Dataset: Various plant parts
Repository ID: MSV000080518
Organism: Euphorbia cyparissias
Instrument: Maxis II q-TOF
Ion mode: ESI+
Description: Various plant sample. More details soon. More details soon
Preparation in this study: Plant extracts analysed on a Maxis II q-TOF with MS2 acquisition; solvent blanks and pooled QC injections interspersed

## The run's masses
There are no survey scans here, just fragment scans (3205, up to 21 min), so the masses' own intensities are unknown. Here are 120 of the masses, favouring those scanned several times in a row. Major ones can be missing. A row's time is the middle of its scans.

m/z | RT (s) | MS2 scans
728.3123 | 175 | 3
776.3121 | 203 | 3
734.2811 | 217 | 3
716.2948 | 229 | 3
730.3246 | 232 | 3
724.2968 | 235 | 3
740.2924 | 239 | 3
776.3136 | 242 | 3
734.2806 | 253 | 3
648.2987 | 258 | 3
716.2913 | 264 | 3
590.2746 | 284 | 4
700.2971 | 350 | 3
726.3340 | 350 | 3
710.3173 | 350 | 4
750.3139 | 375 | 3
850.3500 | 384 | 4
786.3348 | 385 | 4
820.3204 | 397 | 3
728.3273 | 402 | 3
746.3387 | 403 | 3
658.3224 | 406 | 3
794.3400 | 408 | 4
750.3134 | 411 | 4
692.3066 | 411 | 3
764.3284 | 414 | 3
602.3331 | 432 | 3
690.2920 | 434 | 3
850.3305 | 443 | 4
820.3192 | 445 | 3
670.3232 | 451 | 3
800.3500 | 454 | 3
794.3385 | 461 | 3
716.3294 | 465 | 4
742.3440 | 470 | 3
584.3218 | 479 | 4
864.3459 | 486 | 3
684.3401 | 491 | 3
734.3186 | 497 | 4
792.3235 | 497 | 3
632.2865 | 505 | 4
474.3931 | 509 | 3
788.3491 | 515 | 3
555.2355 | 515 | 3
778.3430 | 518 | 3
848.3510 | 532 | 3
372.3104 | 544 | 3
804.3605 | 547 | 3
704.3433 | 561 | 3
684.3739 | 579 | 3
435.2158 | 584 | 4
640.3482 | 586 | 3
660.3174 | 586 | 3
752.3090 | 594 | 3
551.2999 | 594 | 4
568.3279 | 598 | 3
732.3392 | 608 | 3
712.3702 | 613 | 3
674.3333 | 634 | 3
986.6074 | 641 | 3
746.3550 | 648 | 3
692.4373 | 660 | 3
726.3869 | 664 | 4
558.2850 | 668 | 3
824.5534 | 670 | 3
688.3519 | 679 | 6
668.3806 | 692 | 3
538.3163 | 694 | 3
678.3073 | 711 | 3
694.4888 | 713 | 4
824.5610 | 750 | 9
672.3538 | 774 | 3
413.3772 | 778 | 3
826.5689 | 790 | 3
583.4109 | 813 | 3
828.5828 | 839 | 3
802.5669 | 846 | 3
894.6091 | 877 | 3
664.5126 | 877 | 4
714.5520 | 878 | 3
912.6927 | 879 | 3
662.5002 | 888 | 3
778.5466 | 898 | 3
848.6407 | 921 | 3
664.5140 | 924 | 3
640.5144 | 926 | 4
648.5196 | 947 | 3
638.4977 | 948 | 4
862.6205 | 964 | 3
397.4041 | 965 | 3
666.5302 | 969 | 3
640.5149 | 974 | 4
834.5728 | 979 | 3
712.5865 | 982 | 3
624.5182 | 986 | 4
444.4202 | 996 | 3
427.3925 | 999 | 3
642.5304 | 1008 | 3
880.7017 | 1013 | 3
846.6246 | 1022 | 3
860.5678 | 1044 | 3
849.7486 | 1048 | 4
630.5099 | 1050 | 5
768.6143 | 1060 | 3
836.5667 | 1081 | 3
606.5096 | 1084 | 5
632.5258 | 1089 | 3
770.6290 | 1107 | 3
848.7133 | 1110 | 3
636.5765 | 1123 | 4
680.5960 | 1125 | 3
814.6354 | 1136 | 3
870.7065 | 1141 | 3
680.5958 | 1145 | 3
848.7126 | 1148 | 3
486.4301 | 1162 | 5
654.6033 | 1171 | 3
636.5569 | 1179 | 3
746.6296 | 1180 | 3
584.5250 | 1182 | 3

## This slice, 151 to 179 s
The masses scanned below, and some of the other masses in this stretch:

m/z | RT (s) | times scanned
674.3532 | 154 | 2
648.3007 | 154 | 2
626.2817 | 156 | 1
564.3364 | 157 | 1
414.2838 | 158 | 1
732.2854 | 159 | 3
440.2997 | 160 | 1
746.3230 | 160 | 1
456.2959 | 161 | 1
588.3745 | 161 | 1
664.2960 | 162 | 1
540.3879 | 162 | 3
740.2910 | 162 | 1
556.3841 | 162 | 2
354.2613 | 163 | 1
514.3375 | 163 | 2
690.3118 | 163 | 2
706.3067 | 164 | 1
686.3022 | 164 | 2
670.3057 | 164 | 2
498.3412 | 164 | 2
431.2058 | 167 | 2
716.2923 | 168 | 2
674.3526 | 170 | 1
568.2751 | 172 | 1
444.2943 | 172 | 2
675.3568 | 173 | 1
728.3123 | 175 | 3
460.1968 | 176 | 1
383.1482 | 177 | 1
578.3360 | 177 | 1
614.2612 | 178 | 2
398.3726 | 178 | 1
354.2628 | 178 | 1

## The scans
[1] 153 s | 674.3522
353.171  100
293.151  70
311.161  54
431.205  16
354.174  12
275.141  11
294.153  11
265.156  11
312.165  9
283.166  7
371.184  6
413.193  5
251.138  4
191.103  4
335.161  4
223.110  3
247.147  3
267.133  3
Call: C36H52NO11+; most likely C36H48O11 as [M+NH4]+. No structure assigned.

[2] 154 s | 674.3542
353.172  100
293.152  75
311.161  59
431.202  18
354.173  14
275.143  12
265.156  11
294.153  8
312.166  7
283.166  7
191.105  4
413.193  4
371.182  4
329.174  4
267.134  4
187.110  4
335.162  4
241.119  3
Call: C36H52NO11+; most likely C36H48O11 as [M+NH4]+. No structure assigned. Estimated probability 0.78.

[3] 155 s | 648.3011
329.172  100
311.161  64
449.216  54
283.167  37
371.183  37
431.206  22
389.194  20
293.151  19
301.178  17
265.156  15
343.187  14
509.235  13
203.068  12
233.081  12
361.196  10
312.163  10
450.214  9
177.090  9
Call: C33H46NO12+; most likely C33H42O12 as [M+NH4]+. No structure assigned. Estimated probability 0.95.

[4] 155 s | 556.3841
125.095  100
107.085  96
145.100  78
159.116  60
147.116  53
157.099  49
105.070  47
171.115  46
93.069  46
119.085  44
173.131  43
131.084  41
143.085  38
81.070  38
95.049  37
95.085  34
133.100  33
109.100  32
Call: C30H54NO8+; most likely C30H50O8 as [M+NH4]+. No structure assigned. Estimated probability 0.95. Likely class: Prenol lipids.

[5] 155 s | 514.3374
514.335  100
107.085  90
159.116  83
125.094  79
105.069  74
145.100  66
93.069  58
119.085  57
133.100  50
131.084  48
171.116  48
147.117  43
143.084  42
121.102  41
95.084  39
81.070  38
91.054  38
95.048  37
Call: C27H48NO8+; most likely C27H44O8 as [M+NH4]+. No structure assigned. Estimated probability 0.72.

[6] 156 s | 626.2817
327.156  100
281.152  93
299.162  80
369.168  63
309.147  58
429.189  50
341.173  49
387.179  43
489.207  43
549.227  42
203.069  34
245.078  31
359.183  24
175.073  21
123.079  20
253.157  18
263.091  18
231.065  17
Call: C30H44NO13+; most likely C30H40O13 as [M+NH4]+. No structure assigned. Estimated probability 0.98.

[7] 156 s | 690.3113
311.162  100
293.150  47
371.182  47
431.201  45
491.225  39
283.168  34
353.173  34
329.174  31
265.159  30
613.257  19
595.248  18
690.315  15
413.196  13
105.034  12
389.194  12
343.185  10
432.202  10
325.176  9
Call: Composition C35H48NO13+; not identified further. Estimated probability 1.00.

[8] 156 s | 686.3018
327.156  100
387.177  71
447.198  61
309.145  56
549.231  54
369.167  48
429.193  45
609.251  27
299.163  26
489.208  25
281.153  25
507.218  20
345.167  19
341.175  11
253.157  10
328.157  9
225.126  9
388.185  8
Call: Composition C32H48NO15+; not identified further. Estimated probability 0.99.

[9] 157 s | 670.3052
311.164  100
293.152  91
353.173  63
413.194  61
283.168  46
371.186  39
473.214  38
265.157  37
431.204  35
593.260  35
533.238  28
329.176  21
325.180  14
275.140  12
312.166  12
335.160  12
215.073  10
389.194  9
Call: C32H48NO14+; most likely C32H44O14 as [M+NH4]+. No structure assigned. Estimated probability 0.99.

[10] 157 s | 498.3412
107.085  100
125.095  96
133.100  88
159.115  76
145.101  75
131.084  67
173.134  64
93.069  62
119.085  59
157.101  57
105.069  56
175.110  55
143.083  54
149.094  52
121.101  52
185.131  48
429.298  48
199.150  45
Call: Composition C27H48NO7+; not identified further.

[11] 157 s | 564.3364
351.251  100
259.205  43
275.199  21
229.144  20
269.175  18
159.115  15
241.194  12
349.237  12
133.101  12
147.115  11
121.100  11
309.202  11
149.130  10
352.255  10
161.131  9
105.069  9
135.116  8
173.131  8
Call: C27H50NO11+; most likely C27H46O11 as [M+NH4]+. No structure assigned. Estimated probability 0.98.

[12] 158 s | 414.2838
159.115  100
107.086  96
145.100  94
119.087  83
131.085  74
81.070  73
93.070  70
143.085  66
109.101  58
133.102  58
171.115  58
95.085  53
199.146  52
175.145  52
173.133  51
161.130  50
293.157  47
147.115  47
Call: Ion formula probably C22H40NO6+. Estimated probability 0.81.

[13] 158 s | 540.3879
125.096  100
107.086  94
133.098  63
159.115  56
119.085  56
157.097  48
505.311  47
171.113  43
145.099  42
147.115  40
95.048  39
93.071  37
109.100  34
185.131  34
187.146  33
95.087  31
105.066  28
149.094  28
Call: Composition C30H54NO7+; not identified further. A better scan would help confirm this. Some main peaks are unassigned, so the spectrum may be mixed.

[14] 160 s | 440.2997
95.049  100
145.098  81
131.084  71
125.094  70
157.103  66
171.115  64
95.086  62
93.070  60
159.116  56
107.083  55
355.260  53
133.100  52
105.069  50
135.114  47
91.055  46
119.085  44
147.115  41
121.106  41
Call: Ion formula probably C24H42NO6+.

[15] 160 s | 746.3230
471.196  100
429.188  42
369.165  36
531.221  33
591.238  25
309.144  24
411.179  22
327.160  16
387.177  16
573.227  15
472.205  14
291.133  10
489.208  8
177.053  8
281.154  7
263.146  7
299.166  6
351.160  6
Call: Composition C34H52NO17+; not identified further. Estimated probability 0.92.

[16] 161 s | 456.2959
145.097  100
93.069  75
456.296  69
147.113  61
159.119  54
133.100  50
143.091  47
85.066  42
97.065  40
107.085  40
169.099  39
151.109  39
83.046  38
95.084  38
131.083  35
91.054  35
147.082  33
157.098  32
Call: Ion formula probably C24H42NO7+. Some main peaks are unassigned, so the spectrum may be mixed.

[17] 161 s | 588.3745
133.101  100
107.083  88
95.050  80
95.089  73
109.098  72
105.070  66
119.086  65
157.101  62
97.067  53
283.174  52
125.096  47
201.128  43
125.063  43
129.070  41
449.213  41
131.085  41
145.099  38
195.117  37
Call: Small ions: 157.101 C12H13+, 129.070 C10H9+, 119.086 C9H11+, 105.070 C8H9+, 95.050 C6H7O+.

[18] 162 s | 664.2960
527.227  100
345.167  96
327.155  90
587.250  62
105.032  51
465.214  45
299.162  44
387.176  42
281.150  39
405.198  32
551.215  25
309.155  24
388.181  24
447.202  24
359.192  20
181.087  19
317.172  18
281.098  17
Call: Composition C33H46NO13+; not identified further. Estimated probability 0.98.

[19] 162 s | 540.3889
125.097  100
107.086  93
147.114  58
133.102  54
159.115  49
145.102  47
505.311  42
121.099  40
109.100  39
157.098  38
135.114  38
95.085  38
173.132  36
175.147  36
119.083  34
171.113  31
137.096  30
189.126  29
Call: C30H54NO7+; most likely C30H50O7 as [M+NH4]+. No structure assigned.

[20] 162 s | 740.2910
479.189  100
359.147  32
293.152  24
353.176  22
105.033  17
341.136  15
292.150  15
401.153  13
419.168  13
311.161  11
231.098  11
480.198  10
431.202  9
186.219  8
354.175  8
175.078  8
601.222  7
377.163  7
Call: [M+NH4]+ of C38H42O14; best candidate, uncertain: Kansuinine B, C=C1C(OC(=O)c2ccccc2)C(O)C(=O)C(C)(C)C2OC2C(C)C(=O)C2(OC(C)=O)C(C1OC(=O)c1ccccc1)C(OC(C)=O)C(C)(O)C2O. Estimated probability 0.62.
Chance of each structure for C38H42O14 [M+NH4]+:
Kansuinine B, C=C1C(OC(=O)c2ccccc2)C(O)C(=O)C(C)(C)C2OC2C(C)C(=O)C2(OC(C)=O)C(C1OC(=O)c1ccccc1)C(OC(C)=O)C(C)(O)C2O: 62%
kansuinin C, C=C1C(OC(=O)c2ccccc2)C(O)C(=O)C(C)(C)C2OC2C(C)C(=O)C2(O)C(C1OC(=O)c1ccccc1)C(OC(C)=O)C(C)(O)C2OC(C)=O: 7%
none of these: 31%

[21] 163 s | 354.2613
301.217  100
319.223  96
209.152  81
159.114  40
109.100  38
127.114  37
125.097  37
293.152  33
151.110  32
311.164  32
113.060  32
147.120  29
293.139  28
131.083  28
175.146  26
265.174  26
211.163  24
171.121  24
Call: Mass differences fit H2O + NH3 to 319.223. Ion formula probably C20H36NO4+. Some main peaks are unassigned, so the spectrum may be mixed.

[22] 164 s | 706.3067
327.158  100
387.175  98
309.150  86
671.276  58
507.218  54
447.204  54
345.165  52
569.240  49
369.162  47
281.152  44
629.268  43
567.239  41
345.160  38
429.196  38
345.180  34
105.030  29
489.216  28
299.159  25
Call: Composition C35H48NO14+; not identified further. Estimated probability 0.99.

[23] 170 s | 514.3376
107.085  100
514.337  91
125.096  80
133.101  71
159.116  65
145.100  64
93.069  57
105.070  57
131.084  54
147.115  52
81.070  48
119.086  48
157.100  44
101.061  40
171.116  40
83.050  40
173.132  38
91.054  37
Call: C27H48NO8+; most likely C27H44O8 as [M+NH4]+. No structure assigned. Estimated probability 0.71.

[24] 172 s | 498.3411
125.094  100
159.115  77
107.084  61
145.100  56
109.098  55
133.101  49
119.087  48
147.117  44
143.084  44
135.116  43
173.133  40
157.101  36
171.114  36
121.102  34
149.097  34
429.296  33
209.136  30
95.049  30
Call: Composition C27H48NO7+; not identified further.

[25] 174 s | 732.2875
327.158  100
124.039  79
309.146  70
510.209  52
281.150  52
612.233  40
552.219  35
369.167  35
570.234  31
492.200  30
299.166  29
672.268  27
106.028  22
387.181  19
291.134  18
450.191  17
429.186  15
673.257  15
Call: Mass differences fit C2H4O2 to 672.268, C6H10O5 to 570.234.

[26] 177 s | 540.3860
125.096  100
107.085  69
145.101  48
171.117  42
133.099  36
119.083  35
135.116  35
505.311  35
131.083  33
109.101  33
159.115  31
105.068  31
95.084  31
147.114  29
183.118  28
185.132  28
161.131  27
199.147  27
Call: C30H54NO7+; most likely C30H50O7 as [M+NH4]+. No structure assigned. Estimated probability 0.88.

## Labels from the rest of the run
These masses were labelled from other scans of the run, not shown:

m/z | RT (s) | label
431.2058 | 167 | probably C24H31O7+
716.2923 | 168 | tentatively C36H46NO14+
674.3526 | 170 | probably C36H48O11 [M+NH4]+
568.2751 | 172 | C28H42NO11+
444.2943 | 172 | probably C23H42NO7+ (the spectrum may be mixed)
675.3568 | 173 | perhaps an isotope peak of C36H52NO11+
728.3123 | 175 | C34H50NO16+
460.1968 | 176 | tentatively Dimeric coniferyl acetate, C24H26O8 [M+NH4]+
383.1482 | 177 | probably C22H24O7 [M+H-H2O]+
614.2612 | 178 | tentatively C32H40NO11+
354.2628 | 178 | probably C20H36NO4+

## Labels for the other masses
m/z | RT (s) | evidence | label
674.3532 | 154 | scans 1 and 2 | probably C36H48O11 [M+NH4]+
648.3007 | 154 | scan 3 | probably C33H42O12 [M+NH4]+
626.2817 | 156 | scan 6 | probably C30H40O13 [M+NH4]+
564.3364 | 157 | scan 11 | probably C27H46O11 [M+NH4]+
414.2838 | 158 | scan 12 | tentatively C22H40NO6+
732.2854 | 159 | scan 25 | unassigned
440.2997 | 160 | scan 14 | tentatively C24H42NO6+
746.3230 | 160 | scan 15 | C34H52NO17+
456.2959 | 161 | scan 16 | tentatively C24H42NO7+ (the spectrum may be mixed)
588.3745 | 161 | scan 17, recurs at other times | unassigned (perhaps background, or a peak's tail)
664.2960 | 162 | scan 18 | C33H46NO13+
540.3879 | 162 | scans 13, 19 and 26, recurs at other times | probably C30H50O7 [M+NH4]+ (perhaps background, or a peak's tail)
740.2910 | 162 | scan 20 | tentatively Kansuinine B, C38H42O14 [M+NH4]+
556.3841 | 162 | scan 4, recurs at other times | probably C30H50O8 [M+NH4]+ (perhaps background, or a peak's tail)
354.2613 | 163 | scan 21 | tentatively C20H36NO4+ (the spectrum may be mixed)
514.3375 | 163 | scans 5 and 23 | probably C27H44O8 [M+NH4]+
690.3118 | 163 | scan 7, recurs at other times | C35H48NO13+ (perhaps background, or a peak's tail)
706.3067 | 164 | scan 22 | C35H48NO14+
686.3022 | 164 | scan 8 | C32H48NO15+
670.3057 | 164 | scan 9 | probably C32H44O14 [M+NH4]+
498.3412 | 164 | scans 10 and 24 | probably C27H48NO7+
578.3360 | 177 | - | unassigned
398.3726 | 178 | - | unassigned